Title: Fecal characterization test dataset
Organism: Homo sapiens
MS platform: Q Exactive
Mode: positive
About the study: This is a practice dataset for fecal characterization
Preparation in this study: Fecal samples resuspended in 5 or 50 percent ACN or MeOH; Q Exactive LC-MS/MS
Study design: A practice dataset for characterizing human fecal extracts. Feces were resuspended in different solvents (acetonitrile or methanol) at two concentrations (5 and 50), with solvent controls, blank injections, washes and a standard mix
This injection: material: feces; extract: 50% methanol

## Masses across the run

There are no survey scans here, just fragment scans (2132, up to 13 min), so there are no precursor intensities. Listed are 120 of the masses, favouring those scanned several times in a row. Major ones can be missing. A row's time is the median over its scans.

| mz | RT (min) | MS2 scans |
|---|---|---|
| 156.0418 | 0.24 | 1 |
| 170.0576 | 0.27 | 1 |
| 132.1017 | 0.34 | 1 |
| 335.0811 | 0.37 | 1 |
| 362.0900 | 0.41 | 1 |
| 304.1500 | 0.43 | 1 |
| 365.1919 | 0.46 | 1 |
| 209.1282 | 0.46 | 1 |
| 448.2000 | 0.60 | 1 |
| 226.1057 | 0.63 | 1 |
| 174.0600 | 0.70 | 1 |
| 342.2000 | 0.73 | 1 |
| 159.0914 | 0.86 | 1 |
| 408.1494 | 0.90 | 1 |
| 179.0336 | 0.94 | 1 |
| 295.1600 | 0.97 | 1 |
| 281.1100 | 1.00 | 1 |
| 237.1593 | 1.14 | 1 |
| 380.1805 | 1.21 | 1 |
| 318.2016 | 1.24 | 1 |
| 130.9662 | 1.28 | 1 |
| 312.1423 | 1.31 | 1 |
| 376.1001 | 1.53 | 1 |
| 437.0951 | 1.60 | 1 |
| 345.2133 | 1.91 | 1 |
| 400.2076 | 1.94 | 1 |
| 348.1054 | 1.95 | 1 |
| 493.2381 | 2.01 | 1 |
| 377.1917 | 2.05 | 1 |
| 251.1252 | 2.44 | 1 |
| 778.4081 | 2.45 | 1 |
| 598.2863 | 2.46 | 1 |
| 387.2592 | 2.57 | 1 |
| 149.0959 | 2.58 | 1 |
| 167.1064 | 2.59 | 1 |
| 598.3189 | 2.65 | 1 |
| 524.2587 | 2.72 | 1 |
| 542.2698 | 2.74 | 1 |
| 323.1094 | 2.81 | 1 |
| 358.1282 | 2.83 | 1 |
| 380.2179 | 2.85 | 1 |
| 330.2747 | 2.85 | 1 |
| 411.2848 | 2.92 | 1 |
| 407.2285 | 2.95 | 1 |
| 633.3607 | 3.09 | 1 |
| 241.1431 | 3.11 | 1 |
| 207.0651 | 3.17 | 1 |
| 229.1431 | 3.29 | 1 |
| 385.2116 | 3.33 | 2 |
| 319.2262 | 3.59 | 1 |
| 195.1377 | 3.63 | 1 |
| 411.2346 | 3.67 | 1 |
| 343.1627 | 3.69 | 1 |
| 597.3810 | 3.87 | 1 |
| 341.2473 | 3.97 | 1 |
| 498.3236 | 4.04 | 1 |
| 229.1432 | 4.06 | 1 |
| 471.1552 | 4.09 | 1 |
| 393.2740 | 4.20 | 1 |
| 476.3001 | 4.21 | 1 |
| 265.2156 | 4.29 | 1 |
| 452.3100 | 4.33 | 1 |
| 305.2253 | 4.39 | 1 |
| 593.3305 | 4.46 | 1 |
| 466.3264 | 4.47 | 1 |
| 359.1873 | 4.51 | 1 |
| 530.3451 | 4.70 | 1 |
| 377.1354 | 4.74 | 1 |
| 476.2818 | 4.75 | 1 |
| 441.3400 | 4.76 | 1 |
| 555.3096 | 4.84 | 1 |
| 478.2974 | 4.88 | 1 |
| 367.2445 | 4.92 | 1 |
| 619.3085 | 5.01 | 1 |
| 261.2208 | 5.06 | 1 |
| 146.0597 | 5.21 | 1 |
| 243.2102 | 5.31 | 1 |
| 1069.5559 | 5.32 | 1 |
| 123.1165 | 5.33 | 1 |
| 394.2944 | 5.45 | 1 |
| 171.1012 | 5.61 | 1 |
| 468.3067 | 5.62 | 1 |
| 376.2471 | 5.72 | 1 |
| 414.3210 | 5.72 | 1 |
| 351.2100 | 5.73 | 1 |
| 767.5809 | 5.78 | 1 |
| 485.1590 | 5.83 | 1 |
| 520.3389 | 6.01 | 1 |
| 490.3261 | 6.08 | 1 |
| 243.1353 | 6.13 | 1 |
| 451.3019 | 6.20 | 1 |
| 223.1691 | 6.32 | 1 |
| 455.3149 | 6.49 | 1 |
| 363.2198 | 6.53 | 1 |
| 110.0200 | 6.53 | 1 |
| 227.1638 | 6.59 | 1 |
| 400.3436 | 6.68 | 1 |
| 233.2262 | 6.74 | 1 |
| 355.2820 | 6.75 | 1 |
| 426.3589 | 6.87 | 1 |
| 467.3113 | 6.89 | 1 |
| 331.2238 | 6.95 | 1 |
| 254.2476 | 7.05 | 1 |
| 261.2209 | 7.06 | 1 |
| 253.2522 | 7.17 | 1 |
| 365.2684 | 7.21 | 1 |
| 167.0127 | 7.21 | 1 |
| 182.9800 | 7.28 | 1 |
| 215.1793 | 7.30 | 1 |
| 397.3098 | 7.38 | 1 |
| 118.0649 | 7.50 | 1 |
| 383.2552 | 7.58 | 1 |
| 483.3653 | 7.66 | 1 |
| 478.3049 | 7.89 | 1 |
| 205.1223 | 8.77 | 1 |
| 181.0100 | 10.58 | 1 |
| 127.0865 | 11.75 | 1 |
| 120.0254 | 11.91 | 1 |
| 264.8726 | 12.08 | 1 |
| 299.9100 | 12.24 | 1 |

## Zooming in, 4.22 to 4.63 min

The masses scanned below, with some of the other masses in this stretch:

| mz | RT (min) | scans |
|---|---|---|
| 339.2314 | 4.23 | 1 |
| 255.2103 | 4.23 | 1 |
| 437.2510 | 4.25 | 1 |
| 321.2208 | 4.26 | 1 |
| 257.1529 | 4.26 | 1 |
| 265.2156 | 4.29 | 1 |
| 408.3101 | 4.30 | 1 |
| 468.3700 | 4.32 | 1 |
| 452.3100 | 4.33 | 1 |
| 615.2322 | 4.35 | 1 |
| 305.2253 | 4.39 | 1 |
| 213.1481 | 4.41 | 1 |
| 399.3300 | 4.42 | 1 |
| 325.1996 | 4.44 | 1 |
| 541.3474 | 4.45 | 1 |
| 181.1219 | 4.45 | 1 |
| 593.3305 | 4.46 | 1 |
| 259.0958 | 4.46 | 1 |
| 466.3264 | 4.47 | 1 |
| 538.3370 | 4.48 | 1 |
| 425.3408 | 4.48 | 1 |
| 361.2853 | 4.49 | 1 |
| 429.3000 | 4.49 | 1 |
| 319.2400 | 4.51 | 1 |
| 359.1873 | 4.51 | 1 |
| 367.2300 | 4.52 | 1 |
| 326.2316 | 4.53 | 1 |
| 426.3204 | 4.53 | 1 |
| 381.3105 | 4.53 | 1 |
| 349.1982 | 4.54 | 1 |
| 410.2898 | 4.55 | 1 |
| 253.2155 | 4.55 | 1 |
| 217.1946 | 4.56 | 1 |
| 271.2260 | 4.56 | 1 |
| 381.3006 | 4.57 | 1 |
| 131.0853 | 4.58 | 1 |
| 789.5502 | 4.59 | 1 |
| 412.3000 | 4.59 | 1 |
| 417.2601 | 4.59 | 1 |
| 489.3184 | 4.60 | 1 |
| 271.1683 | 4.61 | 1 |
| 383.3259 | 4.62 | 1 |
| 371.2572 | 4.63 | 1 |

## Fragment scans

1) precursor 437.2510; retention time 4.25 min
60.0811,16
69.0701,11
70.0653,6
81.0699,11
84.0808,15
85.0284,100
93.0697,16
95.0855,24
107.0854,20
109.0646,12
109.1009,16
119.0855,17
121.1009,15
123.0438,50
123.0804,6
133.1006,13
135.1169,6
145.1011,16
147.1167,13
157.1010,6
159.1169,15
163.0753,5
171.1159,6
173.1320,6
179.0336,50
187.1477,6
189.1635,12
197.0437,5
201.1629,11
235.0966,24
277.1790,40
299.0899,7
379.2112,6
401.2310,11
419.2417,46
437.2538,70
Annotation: Losses from the precursor: H2O to 419.2417, 2 H2O to 401.2310. By mass alone: 173.1320 C13H17+, 159.1169 C12H15+, 157.1010 C12H13+, 147.1167 C11H15+, 145.1011 C11H13+, 135.1169 C10H15+, 133.1006 C10H13+, 123.0804 C8H11O+, 123.0438 C7H7O2+, 121.1009 C9H13+, 119.0855 C9H11+, 109.1009 C8H13+, 109.0646 C7H9O+, 107.0854 C8H11+, 95.0855 C7H11+, 93.0697 C7H9+, 85.0284 C4H5O2+, 84.0808 C5H10N+, 81.0699 C6H9+, 70.0653 C4H8N+, 69.0701 C5H9+, 60.0811 C3H10N+. Commonly read as 85.0284 (the acylcarnitine marker), 84.0808 (lysine or pipecolate immonium), though other structures fit.

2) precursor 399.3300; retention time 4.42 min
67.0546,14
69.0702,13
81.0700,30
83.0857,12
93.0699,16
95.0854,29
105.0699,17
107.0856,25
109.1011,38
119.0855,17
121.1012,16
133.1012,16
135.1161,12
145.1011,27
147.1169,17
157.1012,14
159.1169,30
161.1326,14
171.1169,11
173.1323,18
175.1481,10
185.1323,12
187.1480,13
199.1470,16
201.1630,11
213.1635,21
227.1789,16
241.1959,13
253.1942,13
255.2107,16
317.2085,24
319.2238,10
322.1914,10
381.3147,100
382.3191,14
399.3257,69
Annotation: By mass alone: 173.1323 C13H17+, 171.1169 C13H15+, 161.1326 C12H17+, 159.1169 C12H15+, 157.1012 C12H13+, 147.1169 C11H15+, 145.1011 C11H13+, 133.1012 C10H13+, 121.1012 C9H13+, 119.0855 C9H11+, 109.1011 C8H13+, 107.0856 C8H11+, 105.0699 C8H9+, 95.0854 C7H11+, 93.0699 C7H9+, 83.0857 C6H11+, 81.0700 C6H9+, 69.0702 C5H9+, 67.0546 C5H7+.

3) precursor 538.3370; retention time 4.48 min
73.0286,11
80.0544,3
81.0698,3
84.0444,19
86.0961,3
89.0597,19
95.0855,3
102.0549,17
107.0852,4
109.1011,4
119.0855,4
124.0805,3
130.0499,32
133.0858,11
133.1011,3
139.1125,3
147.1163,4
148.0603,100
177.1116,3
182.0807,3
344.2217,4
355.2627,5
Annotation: C29H48NO8+; most likely C29H47NO8 as [M+H]+. No structure assigned. Estimated probability 0.94. Likely class: Steroids and steroid derivatives.
Peaks: 355.2627 = C24H35O2+; 148.0603 = C5H10NO4+; 130.0499 = C5H8NO3+; 119.0855 = C9H11+; 109.1011 = C8H13+; 102.0549 = C4H8NO2+; 84.0444 = C4H6NO+; 73.0286 = C3H5O2+

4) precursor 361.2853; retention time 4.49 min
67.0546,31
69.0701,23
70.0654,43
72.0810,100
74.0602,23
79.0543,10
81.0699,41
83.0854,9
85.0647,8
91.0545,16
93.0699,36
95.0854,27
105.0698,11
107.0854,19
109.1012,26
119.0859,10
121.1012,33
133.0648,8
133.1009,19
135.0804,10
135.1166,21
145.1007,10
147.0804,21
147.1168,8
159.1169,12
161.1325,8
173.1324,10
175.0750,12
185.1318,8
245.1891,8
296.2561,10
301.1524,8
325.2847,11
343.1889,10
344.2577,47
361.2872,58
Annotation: Ranked ion formulas (unconfirmed): C22H37N2O2+ 0.83. The first would be C22H36N2O2 as [M+H]+. Assuming C22H37N2O2+: peaks explained: 344.2577 C22H34NO2+, 245.1891 C17H25O+, 185.1318 C14H17+, 175.0750 C11H11O2+, 173.1324 C13H17+, 161.1325 C12H17+, 159.1169 C12H15+, 147.1168 C11H15+, 147.0804 C10H11O+, 145.1007 C11H13+, 135.1166 C10H15+, 135.0804 C9H11O+, 133.1009 C10H13+, 133.0648 C9H9O+, 121.1012 C9H13+, 119.0859 C9H11+, 109.1012 C8H13+, 107.0854 C8H11+, 105.0698 C8H9+, 95.0854 C7H11+, 93.0699 C7H9+, 91.0545 C7H7+, 85.0647 C5H9O+, 83.0854 C6H11+, 81.0699 C6H9+, 79.0543 C6H7+, 74.0602 C3H8NO+, 72.0810 C4H10N+, 70.0654 C4H8N+, 69.0701 C5H9+, 67.0546 C5H7+.

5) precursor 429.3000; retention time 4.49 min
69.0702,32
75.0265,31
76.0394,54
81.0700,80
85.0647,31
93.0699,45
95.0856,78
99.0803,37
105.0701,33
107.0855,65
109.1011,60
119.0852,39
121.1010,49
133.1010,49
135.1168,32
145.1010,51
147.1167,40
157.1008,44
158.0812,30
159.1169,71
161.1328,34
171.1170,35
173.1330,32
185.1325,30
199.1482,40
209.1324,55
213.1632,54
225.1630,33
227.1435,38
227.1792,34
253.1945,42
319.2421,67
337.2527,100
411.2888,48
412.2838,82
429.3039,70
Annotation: Composition C27H41O4+; not identified further. Estimated probability 0.93. Likely class: Steroids and steroid derivatives.
Peaks: 429.3039 = C27H41O4+ (precursor); 411.2888 = C27H39O3+; 337.2527 = C24H33O+; 319.2421 = C24H31+; 253.1945 = C19H25+; 227.1792 = C17H23+; 227.1435 = C16H19O+; 225.1630 = C17H21+; 213.1632 = C16H21+; 209.1324 = C16H17+; 199.1482 = C15H19+; 185.1325 = C14H17+; 173.1330 = C13H17+; 171.1170 = C13H15+; 161.1328 = C12H17+; 159.1169 = C12H15+; 157.1008 = C12H13+; 147.1167 = C11H15+; 145.1010 = C11H13+; 135.1168 = C10H15+; 133.1010 = C10H13+; 121.1010 = C9H13+; 119.0852 = C9H11+; 109.1011 = C8H13+; 107.0855 = C8H11+; 105.0701 = C8H9+; 99.0803 = C6H11O+; 95.0856 = C7H11+; 93.0699 = C7H9+; 85.0647 = C5H9O+; 81.0700 = C6H9+; 69.0702 = C5H9+

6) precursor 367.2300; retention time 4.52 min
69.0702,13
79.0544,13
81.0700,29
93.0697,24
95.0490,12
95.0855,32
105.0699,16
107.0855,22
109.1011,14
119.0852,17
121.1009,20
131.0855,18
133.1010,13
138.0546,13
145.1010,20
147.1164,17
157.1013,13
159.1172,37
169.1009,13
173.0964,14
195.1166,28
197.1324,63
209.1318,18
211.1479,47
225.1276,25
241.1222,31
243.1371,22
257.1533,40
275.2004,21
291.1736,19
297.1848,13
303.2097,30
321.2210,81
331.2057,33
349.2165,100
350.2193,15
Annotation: By mass alone: 159.1172 C12H15+, 157.1013 C12H13+, 147.1164 C11H15+, 145.1010 C11H13+, 138.0546 C7H8NO2+, 133.1010 C10H13+, 131.0855 C10H11+, 121.1009 C9H13+, 119.0852 C9H11+, 109.1011 C8H13+, 107.0855 C8H11+, 105.0699 C8H9+, 95.0855 C7H11+, 95.0490 C6H7O+, 93.0697 C7H9+, 81.0700 C6H9+, 79.0544 C6H7+, 69.0702 C5H9+.

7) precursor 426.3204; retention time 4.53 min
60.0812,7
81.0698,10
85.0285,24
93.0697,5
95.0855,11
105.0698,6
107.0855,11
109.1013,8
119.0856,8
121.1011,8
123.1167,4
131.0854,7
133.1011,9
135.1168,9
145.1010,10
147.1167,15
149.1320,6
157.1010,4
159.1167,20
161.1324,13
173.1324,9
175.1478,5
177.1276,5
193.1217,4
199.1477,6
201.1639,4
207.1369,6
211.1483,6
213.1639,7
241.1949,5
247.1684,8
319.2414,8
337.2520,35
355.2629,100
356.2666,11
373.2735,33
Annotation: Composition C24H44NO5+; not identified further. Estimated probability 1.00. Likely class: Steroids and steroid derivatives.
Peaks: 373.2735 = C24H37O3+; 355.2629 = C24H35O2+; 337.2520 = C24H33O+; 213.1639 = C16H21+; 211.1483 = C16H19+; 207.1369 = C13H19O2+; 201.1639 = C15H21+; 199.1477 = C15H19+; 193.1217 = C12H17O2+; 177.1276 = C12H17O+; 175.1478 = C13H19+; 173.1324 = C13H17+; 161.1324 = C12H17+; 159.1167 = C12H15+; 157.1010 = C12H13+; 149.1320 = C11H17+; 147.1167 = C11H15+; 145.1010 = C11H13+; 135.1168 = C10H15+; 133.1011 = C10H13+; 131.0854 = C10H11+; 123.1167 = C9H15+; 121.1011 = C9H13+; 119.0856 = C9H11+; 109.1013 = C8H13+; 107.0855 = C8H11+; 105.0698 = C8H9+; 95.0855 = C7H11+; 93.0697 = C7H9+; 85.0285 = C4H5O2+; 81.0698 = C6H9+

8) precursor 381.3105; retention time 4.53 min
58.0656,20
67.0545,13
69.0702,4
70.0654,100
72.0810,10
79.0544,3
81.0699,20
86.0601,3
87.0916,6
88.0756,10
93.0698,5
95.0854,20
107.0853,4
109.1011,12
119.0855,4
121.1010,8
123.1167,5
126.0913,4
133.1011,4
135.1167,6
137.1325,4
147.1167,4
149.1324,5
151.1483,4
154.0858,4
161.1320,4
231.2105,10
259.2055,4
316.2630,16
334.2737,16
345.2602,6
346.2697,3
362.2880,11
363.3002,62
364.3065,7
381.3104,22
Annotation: C22H41N2O3+; most likely C22H40N2O3 as [M+H]+. No structure assigned. Estimated probability 0.79.
Peaks: 381.3104 = C22H41N2O3+ (precursor); 363.3002 = C22H39N2O2+; 334.2737 = C21H36NO2+; 316.2630 = C21H34NO+; 231.2105 = C17H27+; 154.0858 = C8H12NO2+; 149.1324 = C11H17+; 147.1167 = C11H15+; 135.1167 = C10H15+; 133.1011 = C10H13+; 126.0913 = C7H12NO+; 123.1167 = C9H15+; 121.1010 = C9H13+; 119.0855 = C9H11+; 109.1011 = C8H13+; 107.0853 = C8H11+; 95.0854 = C7H11+; 93.0698 = C7H9+; 88.0756 = C4H10NO+; 87.0916 = C4H11N2+; 81.0699 = C6H9+; 72.0810 = C4H10N+; 70.0654 = C4H8N+; 67.0545 = C5H7+; 58.0656 = C3H8N+

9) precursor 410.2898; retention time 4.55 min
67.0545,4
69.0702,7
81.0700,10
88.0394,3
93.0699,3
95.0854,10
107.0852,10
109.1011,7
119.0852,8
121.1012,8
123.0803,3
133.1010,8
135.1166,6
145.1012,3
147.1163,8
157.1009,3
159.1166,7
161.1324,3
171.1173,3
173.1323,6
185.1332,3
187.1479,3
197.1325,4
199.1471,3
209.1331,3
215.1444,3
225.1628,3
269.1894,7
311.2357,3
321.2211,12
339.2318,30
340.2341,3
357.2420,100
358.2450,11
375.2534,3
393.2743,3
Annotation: C23H40NO5+; most likely C23H36O5 as [M+NH4]+. No structure assigned. Estimated probability 0.90. Likely class: Steroids and steroid derivatives.
Structure candidates for C23H36O5 [M+NH4]+, most likely first: CC(CC(=O)O)C1CCC2C3C(O)CC4CC(=O)CCC4(C)C3CC(O)C12C (37%); CC12CCC(=O)CC1CC(O)C1C2CC(O)C2(C)C(CCCC(=O)O)CCC12 (7%); CC(CCC(=O)O)C1CCC2C3C(O)CC4CC(O)CCC4(C)C3CC3OC312 (6%); 20,22-dihydrodigoxigenin, CC12CCC(O)CC1CCC1C2CC(O)C2(C)C(C3COC(=O)C3)CCC12O (4%); something else (46%)
Peaks: 357.2420 = C23H33O3+; 339.2318 = C23H31O2+; 321.2211 = C23H29O+; 173.1323 = C13H17+; 159.1166 = C12H15+; 147.1163 = C11H15+; 135.1166 = C10H15+; 133.1010 = C10H13+; 121.1012 = C9H13+; 119.0852 = C9H11+; 109.1011 = C8H13+; 107.0852 = C8H11+; 95.0854 = C7H11+; 81.0700 = C6H9+; 69.0702 = C5H9+

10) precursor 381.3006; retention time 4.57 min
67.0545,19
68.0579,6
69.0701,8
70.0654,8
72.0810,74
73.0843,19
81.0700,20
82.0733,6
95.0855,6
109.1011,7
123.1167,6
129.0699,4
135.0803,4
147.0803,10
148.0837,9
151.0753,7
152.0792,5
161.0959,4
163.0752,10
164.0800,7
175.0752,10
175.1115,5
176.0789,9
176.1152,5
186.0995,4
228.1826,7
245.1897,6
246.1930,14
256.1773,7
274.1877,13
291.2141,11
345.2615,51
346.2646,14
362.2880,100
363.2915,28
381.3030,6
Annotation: By mass alone: 123.1167 C9H15+, 109.1011 C8H13+, 95.0855 C7H11+, 81.0700 C6H9+, 72.0810 C4H10N+, 70.0654 C4H8N+, 69.0701 C5H9+, 67.0545 C5H7+.

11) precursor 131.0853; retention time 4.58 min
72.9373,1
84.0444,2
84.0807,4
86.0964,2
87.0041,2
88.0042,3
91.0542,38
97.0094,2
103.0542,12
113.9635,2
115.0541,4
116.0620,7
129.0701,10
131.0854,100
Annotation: Losses from the precursor: C2H4 to 103.0542. By mass alone: 129.0701 C10H9+, 115.0541 C9H7+, 103.0542 C8H7+, 91.0542 C7H7+. Commonly read as 91.0542 (benzyl or tropylium), though other structures fit.

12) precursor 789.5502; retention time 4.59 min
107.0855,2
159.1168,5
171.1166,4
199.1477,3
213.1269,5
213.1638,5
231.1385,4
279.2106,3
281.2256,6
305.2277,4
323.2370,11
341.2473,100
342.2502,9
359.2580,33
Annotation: Composition C46H77O10+; not identified further. Estimated probability 0.96. Likely class: Steroids and steroid derivatives.
Peaks: 359.2580 = C23H35O3+; 341.2473 = C23H33O2+; 323.2370 = C23H31O+; 281.2256 = C21H29+; 213.1638 = C16H21+; 213.1269 = C15H17O+; 159.1168 = C12H15+

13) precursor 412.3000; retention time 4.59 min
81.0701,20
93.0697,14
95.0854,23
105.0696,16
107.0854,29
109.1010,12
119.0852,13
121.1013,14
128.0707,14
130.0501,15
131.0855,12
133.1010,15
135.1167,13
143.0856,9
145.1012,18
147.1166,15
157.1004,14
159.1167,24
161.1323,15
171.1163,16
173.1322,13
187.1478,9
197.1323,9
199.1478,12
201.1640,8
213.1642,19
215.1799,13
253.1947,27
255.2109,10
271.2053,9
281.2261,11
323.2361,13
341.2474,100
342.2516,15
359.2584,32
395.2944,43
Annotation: By mass alone: 173.1322 C13H17+, 171.1163 C13H15+, 161.1323 C12H17+, 159.1167 C12H15+, 147.1166 C11H15+, 145.1012 C11H13+, 143.0856 C11H11+, 135.1167 C10H15+, 133.1010 C10H13+, 131.0855 C10H11+, 130.0501 C5H8NO3+, 128.0707 C6H10NO2+, 121.1013 C9H13+, 119.0852 C9H11+, 109.1010 C8H13+, 107.0854 C8H11+, 105.0696 C8H9+, 95.0854 C7H11+, 93.0697 C7H9+, 81.0701 C6H9+.

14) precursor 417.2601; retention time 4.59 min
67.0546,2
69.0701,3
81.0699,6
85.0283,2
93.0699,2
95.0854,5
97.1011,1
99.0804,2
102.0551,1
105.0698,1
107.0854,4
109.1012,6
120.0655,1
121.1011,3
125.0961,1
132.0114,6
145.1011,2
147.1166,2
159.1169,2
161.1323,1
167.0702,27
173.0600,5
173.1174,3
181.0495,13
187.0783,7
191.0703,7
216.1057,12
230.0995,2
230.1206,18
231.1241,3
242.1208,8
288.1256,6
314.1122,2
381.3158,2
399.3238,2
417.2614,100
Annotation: Ion formula probably C23H38NaO5+. Estimated probability 0.54.
Peaks: 417.2614 = C23H38NaO5+ (precursor); 191.0703 = C11H11O3+; 181.0495 = C9H9O4+; 173.1174 = C9H17O3+; 173.0600 = C11H9O2+; 167.0702 = C9H11O3+; 161.1323 = C12H17+; 159.1169 = C12H15+; 147.1166 = C11H15+; 145.1011 = C11H13+; 125.0961 = C8H13O+; 121.1011 = C9H13+; 109.1012 = C8H13+; 107.0854 = C8H11+; 105.0698 = C8H9+; 99.0804 = C6H11O+; 97.1011 = C7H13+; 95.0854 = C7H11+; 93.0699 = C7H9+; 85.0283 = C4H5O2+; 81.0699 = C6H9+; 69.0701 = C5H9+; 67.0546 = C5H7+

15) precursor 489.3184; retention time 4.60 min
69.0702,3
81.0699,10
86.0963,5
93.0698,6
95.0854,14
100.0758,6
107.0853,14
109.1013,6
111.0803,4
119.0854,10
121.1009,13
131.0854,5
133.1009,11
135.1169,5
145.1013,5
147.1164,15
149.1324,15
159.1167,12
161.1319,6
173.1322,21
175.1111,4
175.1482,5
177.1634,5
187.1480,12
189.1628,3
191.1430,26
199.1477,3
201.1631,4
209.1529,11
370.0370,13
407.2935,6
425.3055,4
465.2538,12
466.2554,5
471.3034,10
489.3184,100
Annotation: By mass alone: 173.1322 C13H17+, 161.1319 C12H17+, 159.1167 C12H15+, 149.1324 C11H17+, 147.1164 C11H15+, 145.1013 C11H13+, 135.1169 C10H15+, 133.1009 C10H13+, 131.0854 C10H11+, 121.1009 C9H13+, 119.0854 C9H11+, 111.0803 C7H11O+, 109.1013 C8H13+, 107.0853 C8H11+, 100.0758 C5H10NO+, 95.0854 C7H11+, 93.0698 C7H9+, 86.0963 C5H12N+, 81.0699 C6H9+, 69.0702 C5H9+. Commonly read as 86.0963 (leucine or isoleucine immonium), though other structures fit.

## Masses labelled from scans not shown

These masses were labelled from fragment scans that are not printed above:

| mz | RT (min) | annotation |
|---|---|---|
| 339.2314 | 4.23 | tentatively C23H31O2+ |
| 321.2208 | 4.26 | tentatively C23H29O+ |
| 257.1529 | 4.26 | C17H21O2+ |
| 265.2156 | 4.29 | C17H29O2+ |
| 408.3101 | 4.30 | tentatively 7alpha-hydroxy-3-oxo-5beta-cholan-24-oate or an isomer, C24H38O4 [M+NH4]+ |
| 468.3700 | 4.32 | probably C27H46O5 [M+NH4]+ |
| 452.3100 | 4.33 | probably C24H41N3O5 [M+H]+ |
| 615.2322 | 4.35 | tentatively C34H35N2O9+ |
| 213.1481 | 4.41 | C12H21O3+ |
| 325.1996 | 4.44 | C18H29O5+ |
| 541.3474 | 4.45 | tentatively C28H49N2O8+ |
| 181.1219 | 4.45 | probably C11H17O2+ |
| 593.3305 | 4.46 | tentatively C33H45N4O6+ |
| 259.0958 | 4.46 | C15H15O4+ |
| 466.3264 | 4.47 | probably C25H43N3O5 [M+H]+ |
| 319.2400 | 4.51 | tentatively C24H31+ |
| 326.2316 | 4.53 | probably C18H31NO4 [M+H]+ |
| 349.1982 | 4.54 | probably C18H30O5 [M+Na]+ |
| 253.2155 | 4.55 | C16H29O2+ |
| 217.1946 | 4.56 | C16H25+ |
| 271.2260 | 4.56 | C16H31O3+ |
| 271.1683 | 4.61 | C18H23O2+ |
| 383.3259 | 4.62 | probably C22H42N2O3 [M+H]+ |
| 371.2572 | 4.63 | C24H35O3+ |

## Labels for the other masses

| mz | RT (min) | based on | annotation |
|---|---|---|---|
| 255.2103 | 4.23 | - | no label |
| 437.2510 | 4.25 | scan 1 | no label |
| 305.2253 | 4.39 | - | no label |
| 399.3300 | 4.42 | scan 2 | no label |
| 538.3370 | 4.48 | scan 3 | probably C29H47NO8 [M+H]+ |
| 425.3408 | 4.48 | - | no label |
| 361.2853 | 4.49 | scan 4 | no label |
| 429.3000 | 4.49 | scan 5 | C27H41O4+ |
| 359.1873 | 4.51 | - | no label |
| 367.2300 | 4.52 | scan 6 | no label |
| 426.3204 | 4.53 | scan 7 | C24H44NO5+ |
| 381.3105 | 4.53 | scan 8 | probably C22H40N2O3 [M+H]+ |
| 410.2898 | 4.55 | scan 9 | probably C23H36O5 [M+NH4]+ |
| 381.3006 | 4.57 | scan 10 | no label |
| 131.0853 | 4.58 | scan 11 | no label |
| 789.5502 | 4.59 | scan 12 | C46H77O10+ |
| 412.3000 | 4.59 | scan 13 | no label |
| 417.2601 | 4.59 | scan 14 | tentatively C23H38NaO5+ |
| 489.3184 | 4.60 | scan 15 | no label |